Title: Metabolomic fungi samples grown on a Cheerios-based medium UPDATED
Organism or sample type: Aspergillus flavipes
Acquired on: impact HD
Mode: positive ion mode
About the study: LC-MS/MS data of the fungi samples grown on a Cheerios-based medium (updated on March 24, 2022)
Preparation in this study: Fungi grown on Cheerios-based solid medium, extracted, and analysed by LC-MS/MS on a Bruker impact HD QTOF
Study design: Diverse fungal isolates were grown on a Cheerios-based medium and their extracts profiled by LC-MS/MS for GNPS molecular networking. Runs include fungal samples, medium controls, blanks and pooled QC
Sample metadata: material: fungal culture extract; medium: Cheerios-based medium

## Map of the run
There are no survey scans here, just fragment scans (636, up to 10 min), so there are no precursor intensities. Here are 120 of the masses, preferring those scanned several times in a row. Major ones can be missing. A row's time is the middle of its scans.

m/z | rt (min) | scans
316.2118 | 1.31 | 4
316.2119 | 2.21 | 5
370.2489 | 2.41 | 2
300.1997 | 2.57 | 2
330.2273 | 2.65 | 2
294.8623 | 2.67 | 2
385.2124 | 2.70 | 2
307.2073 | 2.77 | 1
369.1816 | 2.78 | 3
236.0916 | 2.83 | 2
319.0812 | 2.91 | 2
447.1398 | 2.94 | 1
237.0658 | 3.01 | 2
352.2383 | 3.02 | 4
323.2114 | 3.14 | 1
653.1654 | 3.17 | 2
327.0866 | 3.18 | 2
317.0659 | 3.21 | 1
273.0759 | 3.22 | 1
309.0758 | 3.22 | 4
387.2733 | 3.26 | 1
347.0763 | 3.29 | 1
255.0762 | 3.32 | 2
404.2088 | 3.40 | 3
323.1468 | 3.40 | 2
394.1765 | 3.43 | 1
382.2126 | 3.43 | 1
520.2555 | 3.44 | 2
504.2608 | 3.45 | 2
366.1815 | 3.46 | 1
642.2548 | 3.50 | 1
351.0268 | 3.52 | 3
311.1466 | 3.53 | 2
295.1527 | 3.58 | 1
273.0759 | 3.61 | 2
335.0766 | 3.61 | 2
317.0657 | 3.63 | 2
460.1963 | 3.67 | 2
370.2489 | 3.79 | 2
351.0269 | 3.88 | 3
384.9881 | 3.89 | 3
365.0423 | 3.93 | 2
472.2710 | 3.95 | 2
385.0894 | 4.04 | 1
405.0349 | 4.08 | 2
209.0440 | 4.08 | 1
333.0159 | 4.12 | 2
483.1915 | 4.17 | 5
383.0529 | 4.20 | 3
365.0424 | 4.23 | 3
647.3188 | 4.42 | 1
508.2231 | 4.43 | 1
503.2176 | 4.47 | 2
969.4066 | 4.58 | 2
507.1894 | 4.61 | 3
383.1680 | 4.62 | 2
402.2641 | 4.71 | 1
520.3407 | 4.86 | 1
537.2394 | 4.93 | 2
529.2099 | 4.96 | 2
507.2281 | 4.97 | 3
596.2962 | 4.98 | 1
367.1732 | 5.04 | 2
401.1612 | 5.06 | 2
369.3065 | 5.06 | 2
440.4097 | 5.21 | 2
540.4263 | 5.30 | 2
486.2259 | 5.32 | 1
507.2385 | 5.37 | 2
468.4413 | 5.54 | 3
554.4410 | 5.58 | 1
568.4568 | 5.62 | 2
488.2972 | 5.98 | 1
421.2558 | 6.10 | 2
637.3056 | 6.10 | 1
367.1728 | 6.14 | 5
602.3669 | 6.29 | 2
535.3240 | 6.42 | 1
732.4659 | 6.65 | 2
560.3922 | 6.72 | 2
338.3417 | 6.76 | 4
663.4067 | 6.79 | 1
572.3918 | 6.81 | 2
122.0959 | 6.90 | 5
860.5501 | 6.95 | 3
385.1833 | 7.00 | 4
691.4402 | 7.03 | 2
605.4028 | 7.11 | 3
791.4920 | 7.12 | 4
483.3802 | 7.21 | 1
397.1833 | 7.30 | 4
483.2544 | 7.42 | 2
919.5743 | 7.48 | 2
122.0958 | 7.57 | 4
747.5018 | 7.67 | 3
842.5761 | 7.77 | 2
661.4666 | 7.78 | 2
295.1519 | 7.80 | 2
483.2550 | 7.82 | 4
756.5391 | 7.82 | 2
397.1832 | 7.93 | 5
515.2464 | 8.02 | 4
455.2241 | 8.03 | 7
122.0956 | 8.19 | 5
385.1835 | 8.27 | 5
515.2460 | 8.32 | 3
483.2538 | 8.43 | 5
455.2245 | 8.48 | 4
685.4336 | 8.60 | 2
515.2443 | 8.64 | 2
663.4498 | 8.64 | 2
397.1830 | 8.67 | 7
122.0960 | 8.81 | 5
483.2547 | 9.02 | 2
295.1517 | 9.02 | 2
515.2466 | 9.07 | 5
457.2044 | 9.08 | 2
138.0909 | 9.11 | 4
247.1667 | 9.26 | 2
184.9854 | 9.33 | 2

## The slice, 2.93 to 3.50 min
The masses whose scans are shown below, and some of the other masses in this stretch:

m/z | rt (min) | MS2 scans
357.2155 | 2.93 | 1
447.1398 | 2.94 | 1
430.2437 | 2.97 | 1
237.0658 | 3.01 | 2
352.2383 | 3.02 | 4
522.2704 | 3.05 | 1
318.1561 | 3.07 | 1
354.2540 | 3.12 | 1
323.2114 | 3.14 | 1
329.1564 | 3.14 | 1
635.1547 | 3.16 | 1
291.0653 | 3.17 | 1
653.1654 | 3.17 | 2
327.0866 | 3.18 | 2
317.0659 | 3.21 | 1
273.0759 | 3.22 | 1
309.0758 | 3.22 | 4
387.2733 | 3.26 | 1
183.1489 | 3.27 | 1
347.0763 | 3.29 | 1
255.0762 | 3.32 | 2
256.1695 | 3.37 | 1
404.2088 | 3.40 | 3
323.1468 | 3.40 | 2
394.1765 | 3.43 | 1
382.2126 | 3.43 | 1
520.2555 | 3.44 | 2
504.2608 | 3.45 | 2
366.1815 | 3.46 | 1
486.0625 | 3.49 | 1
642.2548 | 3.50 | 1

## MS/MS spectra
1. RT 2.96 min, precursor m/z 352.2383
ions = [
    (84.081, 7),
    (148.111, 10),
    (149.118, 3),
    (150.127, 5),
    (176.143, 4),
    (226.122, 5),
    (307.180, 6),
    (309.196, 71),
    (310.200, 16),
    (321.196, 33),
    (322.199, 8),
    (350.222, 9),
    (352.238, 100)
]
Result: Ion C22H30N3O+, likely [M+H]+ of C22H29N3O; structure open.
Peak formulas, by exact mass: 84.081: C5H10N+ | 148.111: C10H14N+ | 150.127: C10H16N+ | 176.143: C12H18N+ | 226.122: C15H16NO+ | 307.180: C20H23N2O+ (loss of C2H7N) | 309.196: C20H25N2O+ (loss of C2H5N) | 321.196: C21H25N2O+ (loss of CH5N) | 352.238: C22H30N3O+ precursor

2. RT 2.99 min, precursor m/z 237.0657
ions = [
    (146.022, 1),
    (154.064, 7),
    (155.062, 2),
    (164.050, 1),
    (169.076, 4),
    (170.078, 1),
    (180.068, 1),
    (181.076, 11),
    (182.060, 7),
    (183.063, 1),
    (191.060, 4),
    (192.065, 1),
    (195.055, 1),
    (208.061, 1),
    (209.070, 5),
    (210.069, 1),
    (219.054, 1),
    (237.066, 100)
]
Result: Ion C14H9N2O2+, likely [M+H]+ of C14H8N2O2; structure open.
Peak formulas, by exact mass: 154.064: C11H8N+ (loss of C3HNO2) | 181.076: C12H9N2+ (loss of C2O2) | 182.060: C12H8NO+ (loss of C2HNO) | 191.060: C13H7N2+ (loss of CH2O2) | 195.055: C12H7N2O+ (loss of C2H2O) | 209.070: C13H9N2O+ (loss of CO) | 237.066: C14H9N2O2+ precursor

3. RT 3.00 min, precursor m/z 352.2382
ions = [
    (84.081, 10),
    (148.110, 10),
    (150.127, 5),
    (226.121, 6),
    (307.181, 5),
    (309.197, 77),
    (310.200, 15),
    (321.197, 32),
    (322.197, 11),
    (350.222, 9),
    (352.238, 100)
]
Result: Ion C22H30N3O+, likely [M+H]+ of C22H29N3O; structure open.

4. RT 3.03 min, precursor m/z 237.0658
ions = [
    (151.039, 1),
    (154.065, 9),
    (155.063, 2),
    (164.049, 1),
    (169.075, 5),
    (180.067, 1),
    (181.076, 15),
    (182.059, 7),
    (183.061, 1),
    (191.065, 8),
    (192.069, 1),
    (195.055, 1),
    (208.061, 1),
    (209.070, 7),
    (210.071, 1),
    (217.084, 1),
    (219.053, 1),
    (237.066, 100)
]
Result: Ion C14H9N2O2+, likely [M+H]+ of C14H8N2O2; structure open.
Peak formulas, by exact mass: 154.065: C11H8N+ (loss of C3HNO2) | 181.076: C12H9N2+ (loss of C2O2) | 182.059: C12H8NO+ (loss of C2HNO) | 195.055: C12H7N2O+ (loss of C2H2O) | 209.070: C13H9N2O+ (loss of CO) | 237.066: C14H9N2O2+ precursor

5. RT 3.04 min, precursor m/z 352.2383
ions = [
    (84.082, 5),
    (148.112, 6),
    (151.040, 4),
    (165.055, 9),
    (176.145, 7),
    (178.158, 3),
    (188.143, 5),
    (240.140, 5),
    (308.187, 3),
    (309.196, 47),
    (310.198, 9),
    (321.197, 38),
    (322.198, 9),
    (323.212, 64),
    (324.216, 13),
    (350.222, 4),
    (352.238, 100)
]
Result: Ion C22H30N3O+, likely [M+H]+ of C22H29N3O; structure open.
Peak formulas, by exact mass: 84.082: C5H10N+ | 148.112: C10H14N+ | 178.158: C12H20N+ | 188.143: C13H18N+ | 309.196: C20H25N2O+ (loss of C2H5N) | 323.212: C21H27N2O+ (loss of CH3N) | 352.238: C22H30N3O+ precursor

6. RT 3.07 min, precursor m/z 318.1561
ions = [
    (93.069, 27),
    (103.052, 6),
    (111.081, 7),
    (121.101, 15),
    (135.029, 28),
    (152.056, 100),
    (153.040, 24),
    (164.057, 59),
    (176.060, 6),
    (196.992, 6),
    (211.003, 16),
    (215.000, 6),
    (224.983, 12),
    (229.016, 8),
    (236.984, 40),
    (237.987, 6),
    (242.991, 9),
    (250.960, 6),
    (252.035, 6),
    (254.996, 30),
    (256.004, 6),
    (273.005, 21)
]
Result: Ion formula probably C15H20N5O3+.
Peak formulas, by exact mass: 93.069: C7H9+ | 111.081: C7H11O+ | 121.101: C9H13+ | 152.056: C5H6N5O+ | 153.040: C5H5N4O2+ | 164.057: C6H6N5O+

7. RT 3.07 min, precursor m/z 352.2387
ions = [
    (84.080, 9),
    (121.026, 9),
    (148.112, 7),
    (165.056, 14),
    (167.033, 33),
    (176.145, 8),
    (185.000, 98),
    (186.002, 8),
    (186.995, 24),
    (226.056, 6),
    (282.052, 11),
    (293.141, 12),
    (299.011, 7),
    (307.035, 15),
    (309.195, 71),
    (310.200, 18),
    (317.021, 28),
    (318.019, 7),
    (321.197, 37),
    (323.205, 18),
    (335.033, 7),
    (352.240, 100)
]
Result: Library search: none. No formula scored well. Neutral losses: CH5N to 321.197. Fragments with one fitting formula: 148.112 C10H14N+.

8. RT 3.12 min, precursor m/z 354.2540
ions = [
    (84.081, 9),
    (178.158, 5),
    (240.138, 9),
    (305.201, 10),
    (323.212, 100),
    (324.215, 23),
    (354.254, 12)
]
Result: Ion formula probably C22H32N3O+.
Peak formulas, by exact mass: 84.081: C5H10N+ | 178.158: C12H20N+ | 240.138: C16H18NO+ | 305.201: C21H25N2+ | 323.212: C21H27N2O+ (loss of CH5N) | 354.254: C22H32N3O+ precursor

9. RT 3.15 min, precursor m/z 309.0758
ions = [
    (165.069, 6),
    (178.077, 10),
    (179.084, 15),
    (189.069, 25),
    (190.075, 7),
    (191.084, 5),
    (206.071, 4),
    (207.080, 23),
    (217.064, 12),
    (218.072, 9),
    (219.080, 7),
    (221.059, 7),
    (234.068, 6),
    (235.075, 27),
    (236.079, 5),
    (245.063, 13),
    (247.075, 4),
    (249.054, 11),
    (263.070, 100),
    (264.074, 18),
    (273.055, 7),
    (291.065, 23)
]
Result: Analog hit: Fluostatin C | CC12OC1C(O)c1c(cc(O)c3c1C(=O)c1cccc(O)c1-3)C2=O | [M+H]+ | delta -15.9949 | -O. Likely C18H12O5, observed as [M+H]+. The link is tentative.
Peak formulas, by exact mass: 178.077: C14H10+• | 179.084: C14H11+ | 189.069: C15H9+ | 207.080: C15H11O+ | 217.064: C16H9O+ (loss of C2H4O4) | 221.059: C15H9O2+ (loss of C3H4O3) | 235.075: C16H11O2+ (loss of C2H2O3) | 249.054: C16H9O3+ (loss of C2H4O2) | 263.070: C17H11O3+ (loss of CH2O2) | 291.065: C18H11O4+ (loss of H2O)

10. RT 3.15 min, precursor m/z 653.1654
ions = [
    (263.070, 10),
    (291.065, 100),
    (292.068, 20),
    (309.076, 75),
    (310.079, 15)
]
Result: Ion formula probably C36H29O12+.
Peak formulas, by exact mass: 263.070: C17H11O3+ | 291.065: C18H11O4+ | 309.076: C18H13O5+

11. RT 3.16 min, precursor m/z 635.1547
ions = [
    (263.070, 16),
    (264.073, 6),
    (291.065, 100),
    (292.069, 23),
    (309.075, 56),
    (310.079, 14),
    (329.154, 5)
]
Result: Ion formula probably C36H27O11+.
Peak formulas, by exact mass: 263.070: C17H11O3+ | 291.065: C18H11O4+ | 309.075: C18H13O5+
Candidates for C36H26O11 [M+H]+, with the chance of each: C=C(C)c1ccc(-c2c(C(=O)O)ccc(C(=O)OC(=O)c3ccc(C(=O)O)c(-c4ccc(C(=C)C)cc4)c3C(=O)O)c2C(=O)O)cc1 10% | none of these 90%

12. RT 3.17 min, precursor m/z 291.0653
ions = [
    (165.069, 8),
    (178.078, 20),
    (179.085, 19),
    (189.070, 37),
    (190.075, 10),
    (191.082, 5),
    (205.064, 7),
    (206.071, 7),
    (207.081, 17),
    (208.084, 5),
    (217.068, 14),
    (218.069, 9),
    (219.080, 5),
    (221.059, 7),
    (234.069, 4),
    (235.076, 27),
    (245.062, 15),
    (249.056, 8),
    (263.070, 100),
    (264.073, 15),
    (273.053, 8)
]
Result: Comes out with scan 9, and the two masses fit one molecule, C18H12O5, as [M+H]+ there and [M+H-H2O]+ here. So this ion is probably C18H11O4+.
Peak formulas, by exact mass: 189.070: C15H9+ | 205.064: C15H9O+ (loss of C3H2O3) | 207.081: C15H11O+ (loss of C3O3) | 219.080: C16H11O+ (loss of C2O3) | 221.059: C15H9O2+ (loss of C3H2O2) | 263.070: C17H11O3+ (loss of CO)
Candidates for C18H10O4 [M+H]+, with the chance of each: 8-(2-oxochromen-8-yl)chromen-2-one, O=c1ccc2cccc(-c3cccc4ccc(=O)oc34)c2o1 25% | Lachnanthopyrone, O=C1C(O)=Cc2coc(=O)c3ccc(-c4ccccc4)c1c23 7% | 7-oxo-3-phenylfuro[3,2-g]chromene-5-carbaldehyde, O=Cc1cc(=O)oc2cc3occ(-c4ccccc4)c3cc12 5% | none of these 63%

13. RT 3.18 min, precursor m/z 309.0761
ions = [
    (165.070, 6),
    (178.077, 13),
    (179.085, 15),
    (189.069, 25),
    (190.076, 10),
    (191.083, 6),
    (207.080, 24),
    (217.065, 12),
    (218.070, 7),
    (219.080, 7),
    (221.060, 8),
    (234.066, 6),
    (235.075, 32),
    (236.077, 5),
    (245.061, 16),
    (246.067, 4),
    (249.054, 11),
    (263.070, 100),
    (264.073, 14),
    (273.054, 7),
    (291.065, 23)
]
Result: Level 3: related to the [M+H]+ ion of Fluostatin C, CC12OC1C(O)c1c(cc(O)c3c1C(=O)c1cccc(O)c1-3)C2=O, with -O (-15.9949 Da). Ion C18H13O5+, neutral C18H12O5. The formula is firmer than the structure.
Peak formulas, by exact mass: 178.077: C14H10+• | 179.085: C14H11+ | 189.069: C15H9+ | 207.080: C15H11O+ | 221.060: C15H9O2+ (loss of C3H4O3) | 235.075: C16H11O2+ (loss of C2H2O3) | 249.054: C16H9O3+ (loss of C2H4O2) | 263.070: C17H11O3+ (loss of CH2O2) | 291.065: C18H11O4+ (loss of H2O)

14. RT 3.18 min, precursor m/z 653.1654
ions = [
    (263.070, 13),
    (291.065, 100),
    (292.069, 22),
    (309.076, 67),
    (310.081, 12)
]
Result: Ion formula probably C36H29O12+.
Peak formulas, by exact mass: 263.070: C17H11O3+ | 291.065: C18H11O4+

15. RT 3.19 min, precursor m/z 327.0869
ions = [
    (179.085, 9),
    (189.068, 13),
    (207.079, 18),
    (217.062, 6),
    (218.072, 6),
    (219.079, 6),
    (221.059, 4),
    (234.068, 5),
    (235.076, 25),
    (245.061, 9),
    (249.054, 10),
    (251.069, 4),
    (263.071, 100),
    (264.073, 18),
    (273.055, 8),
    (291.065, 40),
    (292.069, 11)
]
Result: Ion C18H15O6+, likely [M+H]+ of C18H14O6; structure open.
Peak formulas, by exact mass: 179.085: C14H11+ | 207.079: C15H11O+ | 219.079: C16H11O+ | 221.059: C15H9O2+ | 235.076: C16H11O2+ (loss of C2H4O4) | 249.054: C16H9O3+ (loss of C2H6O3) | 251.069: C16H11O3+ (loss of C2H4O3) | 263.071: C17H11O3+ (loss of CH2O2 + H2O) | 291.065: C18H11O4+ (loss of 2 H2O)

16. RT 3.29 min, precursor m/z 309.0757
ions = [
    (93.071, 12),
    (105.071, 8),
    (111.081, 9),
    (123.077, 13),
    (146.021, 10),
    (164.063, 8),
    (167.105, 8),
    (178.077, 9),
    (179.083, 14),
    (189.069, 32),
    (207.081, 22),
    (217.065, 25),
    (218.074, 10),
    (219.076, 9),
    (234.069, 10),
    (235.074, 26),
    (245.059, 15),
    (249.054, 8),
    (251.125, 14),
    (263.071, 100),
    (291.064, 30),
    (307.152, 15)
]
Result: Appears at about the same time as scan 15, and together they fit one molecule, C18H14O6, as [M+H]+ there and [M+H-H2O]+ here. Going by this scan only: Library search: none. No formula scored well. Neutral losses: H2O to 291.064, CH2O2 + H2O to 245.059, C2H2O3 to 235.074.

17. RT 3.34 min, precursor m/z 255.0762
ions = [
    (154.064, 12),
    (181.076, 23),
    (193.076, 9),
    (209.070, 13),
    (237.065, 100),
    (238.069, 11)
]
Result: Ion C14H11N2O3+, likely [M+H]+ of C14H10N2O3; structure open.
Peak formulas, by exact mass: 181.076: C12H9N2+ (loss of C2H2O3) | 193.076: C13H9N2+ (loss of CH2O3) | 209.070: C13H9N2O+ (loss of CH2O2) | 237.065: C14H9N2O2+ (loss of H2O)
Candidates for C14H10N2O3 [M+H]+, with the chance of each: 6-(hydroxymethyl)phenazine-1-carboxylic acid, O=C(O)c1cccc2nc3c(CO)cccc3nc12 22% | none of these 78%

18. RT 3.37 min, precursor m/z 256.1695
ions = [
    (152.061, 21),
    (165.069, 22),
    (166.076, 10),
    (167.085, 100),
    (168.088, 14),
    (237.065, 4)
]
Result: Ion formula C17H22NO+; adduct and structure open.
Peak formulas, by exact mass: 152.061: C12H8+• | 167.085: C13H11+ (loss of C4H11NO)

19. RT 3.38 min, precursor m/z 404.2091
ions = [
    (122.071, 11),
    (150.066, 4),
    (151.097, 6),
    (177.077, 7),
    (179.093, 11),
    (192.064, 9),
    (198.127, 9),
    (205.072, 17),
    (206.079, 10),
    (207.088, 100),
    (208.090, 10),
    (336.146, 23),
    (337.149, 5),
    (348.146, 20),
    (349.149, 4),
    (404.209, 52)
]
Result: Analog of Roquefortine C (C=CC(C)(C)C12Cc3c(O)nc(Cc4c[nH]cn4)c(=O)n3C1Nc1ccccc12); mass difference +14.0157, +CH2. That gives C23H25N5O2 ([M+H]+). Reads as one more CH2 (methylated form or homolog). The formula is firmer than the structure.
Peak formulas, by exact mass: 122.071: C6H8N3+ | 150.066: C7H8N3O+ | 151.097: C7H11N4+ | 177.077: C8H9N4O+ | 179.093: C8H11N4O+ | 198.127: C14H16N+ | 205.072: C9H9N4O2+ | 206.079: C9H10N4O2+• | 207.088: C9H11N4O2+ | 404.209: C23H26N5O2+ precursor

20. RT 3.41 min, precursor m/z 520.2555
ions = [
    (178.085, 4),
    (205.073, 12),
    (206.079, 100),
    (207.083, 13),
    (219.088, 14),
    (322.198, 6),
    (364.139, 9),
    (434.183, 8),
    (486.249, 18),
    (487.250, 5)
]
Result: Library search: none. No formula scored well.

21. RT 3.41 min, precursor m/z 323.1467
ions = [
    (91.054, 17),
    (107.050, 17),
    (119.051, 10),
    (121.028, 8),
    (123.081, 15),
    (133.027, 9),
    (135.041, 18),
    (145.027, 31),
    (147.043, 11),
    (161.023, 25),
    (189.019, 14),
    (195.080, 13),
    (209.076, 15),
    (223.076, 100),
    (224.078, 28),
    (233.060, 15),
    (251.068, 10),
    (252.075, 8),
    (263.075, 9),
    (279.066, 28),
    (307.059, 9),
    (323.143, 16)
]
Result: Ion formula probably C15H24NaO6+. The call may need more than this one scan. Much of the strong signal is not assigned to this ion.

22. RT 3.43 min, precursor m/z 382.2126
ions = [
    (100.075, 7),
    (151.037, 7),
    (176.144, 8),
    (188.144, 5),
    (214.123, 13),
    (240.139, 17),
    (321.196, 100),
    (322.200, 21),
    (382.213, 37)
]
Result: Ion formula probably C22H28N3O3+.
Peak formulas, by exact mass: 100.075: C5H10NO+ | 176.144: C12H18N+ | 214.123: C14H16NO+ | 240.139: C16H18NO+ | 321.196: C21H25N2O+ (loss of CH3NO2) | 382.213: C22H28N3O3+ precursor

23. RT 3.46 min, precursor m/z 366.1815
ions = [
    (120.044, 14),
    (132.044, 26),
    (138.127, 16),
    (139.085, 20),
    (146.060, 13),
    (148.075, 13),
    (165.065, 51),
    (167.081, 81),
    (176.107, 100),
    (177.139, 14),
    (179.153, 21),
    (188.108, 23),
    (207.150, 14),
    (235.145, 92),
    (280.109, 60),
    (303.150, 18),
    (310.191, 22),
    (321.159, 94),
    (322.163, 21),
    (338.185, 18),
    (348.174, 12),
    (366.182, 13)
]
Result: [M+H]+, C21H23N3O3, CC1(C)C2CC34CCCN3C(=O)C2(CC12Nc1ccccc1C2=O)NC4=O, Brevianamide A [level 2]. Belongs to Organoheterocyclic compounds > Azaspirodecane derivatives.
Peak formulas, by exact mass: 120.044: C7H6NO+ | 132.044: C8H6NO+ | 138.127: C9H16N+ | 146.060: C9H8NO+ | 165.065: C8H9N2O2+ | 167.081: C8H11N2O2+ | 176.107: C11H14NO+ | 179.153: C11H19N2+ | 280.109: C18H16O3+• | 310.191: C19H24N3O+ (loss of C2O2) | 321.159: C20H21N2O2+ (loss of CH3NO) | 366.182: C21H24N3O3+ precursor

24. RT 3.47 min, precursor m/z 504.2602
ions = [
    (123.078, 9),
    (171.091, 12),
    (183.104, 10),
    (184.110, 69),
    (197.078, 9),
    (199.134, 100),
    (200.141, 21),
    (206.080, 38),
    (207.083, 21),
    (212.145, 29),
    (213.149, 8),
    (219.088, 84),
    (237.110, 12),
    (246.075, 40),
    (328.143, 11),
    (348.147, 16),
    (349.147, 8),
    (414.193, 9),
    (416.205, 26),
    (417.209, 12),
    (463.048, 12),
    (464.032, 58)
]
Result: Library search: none. No formula scored well. Fragments with one fitting formula: 171.091 C11H11N2+.

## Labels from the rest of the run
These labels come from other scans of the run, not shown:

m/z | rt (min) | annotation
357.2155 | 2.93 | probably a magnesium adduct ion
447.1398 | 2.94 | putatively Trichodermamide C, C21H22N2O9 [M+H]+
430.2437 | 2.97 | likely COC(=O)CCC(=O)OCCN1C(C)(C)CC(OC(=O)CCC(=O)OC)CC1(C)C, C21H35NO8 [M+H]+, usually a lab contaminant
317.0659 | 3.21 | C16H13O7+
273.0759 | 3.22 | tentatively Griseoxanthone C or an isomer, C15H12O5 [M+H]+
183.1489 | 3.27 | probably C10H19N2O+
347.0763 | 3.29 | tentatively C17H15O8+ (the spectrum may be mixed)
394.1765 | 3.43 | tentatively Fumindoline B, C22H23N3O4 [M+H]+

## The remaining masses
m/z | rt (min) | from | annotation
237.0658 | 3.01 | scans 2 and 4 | probably C14H8N2O2 [M+H]+
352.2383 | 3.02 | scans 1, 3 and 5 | probably C22H29N3O [M+H]+
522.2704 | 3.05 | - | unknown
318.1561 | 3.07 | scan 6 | tentatively C15H20N5O3+
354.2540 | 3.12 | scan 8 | tentatively C22H32N3O+
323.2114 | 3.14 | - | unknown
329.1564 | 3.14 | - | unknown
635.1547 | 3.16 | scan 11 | tentatively C36H27O11+
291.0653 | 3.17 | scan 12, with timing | probably [M+H-2H2O]+ of the molecule that gives 327.0866 (C18H14O6)
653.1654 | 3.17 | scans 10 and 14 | tentatively C36H29O12+
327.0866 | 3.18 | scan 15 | probably C18H14O6 [M+H]+
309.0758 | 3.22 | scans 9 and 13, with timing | probably [M+H-H2O]+ of the molecule that gives 327.0866 (C18H14O6)
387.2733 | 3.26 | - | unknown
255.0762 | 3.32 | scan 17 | probably C14H10N2O3 [M+H]+
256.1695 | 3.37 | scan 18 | C17H22NO+
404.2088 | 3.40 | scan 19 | probably C23H25N5O2 [M+H]+
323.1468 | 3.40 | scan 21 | tentatively C15H24NaO6+ (the spectrum may be mixed)
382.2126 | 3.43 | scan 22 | tentatively C22H28N3O3+
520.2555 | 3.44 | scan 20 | unknown
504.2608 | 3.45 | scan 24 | unknown
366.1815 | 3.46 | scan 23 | putatively Brevianamide A, C21H23N3O3 [M+H]+
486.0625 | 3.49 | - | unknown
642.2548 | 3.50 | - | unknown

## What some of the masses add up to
- At 3.18 min, 3 masses probably come from one molecule, C18H14O6: 327.0866 [M+H]+, 309.0758 [M+H-H2O]+ and 291.0653 [M+H-2H2O]+.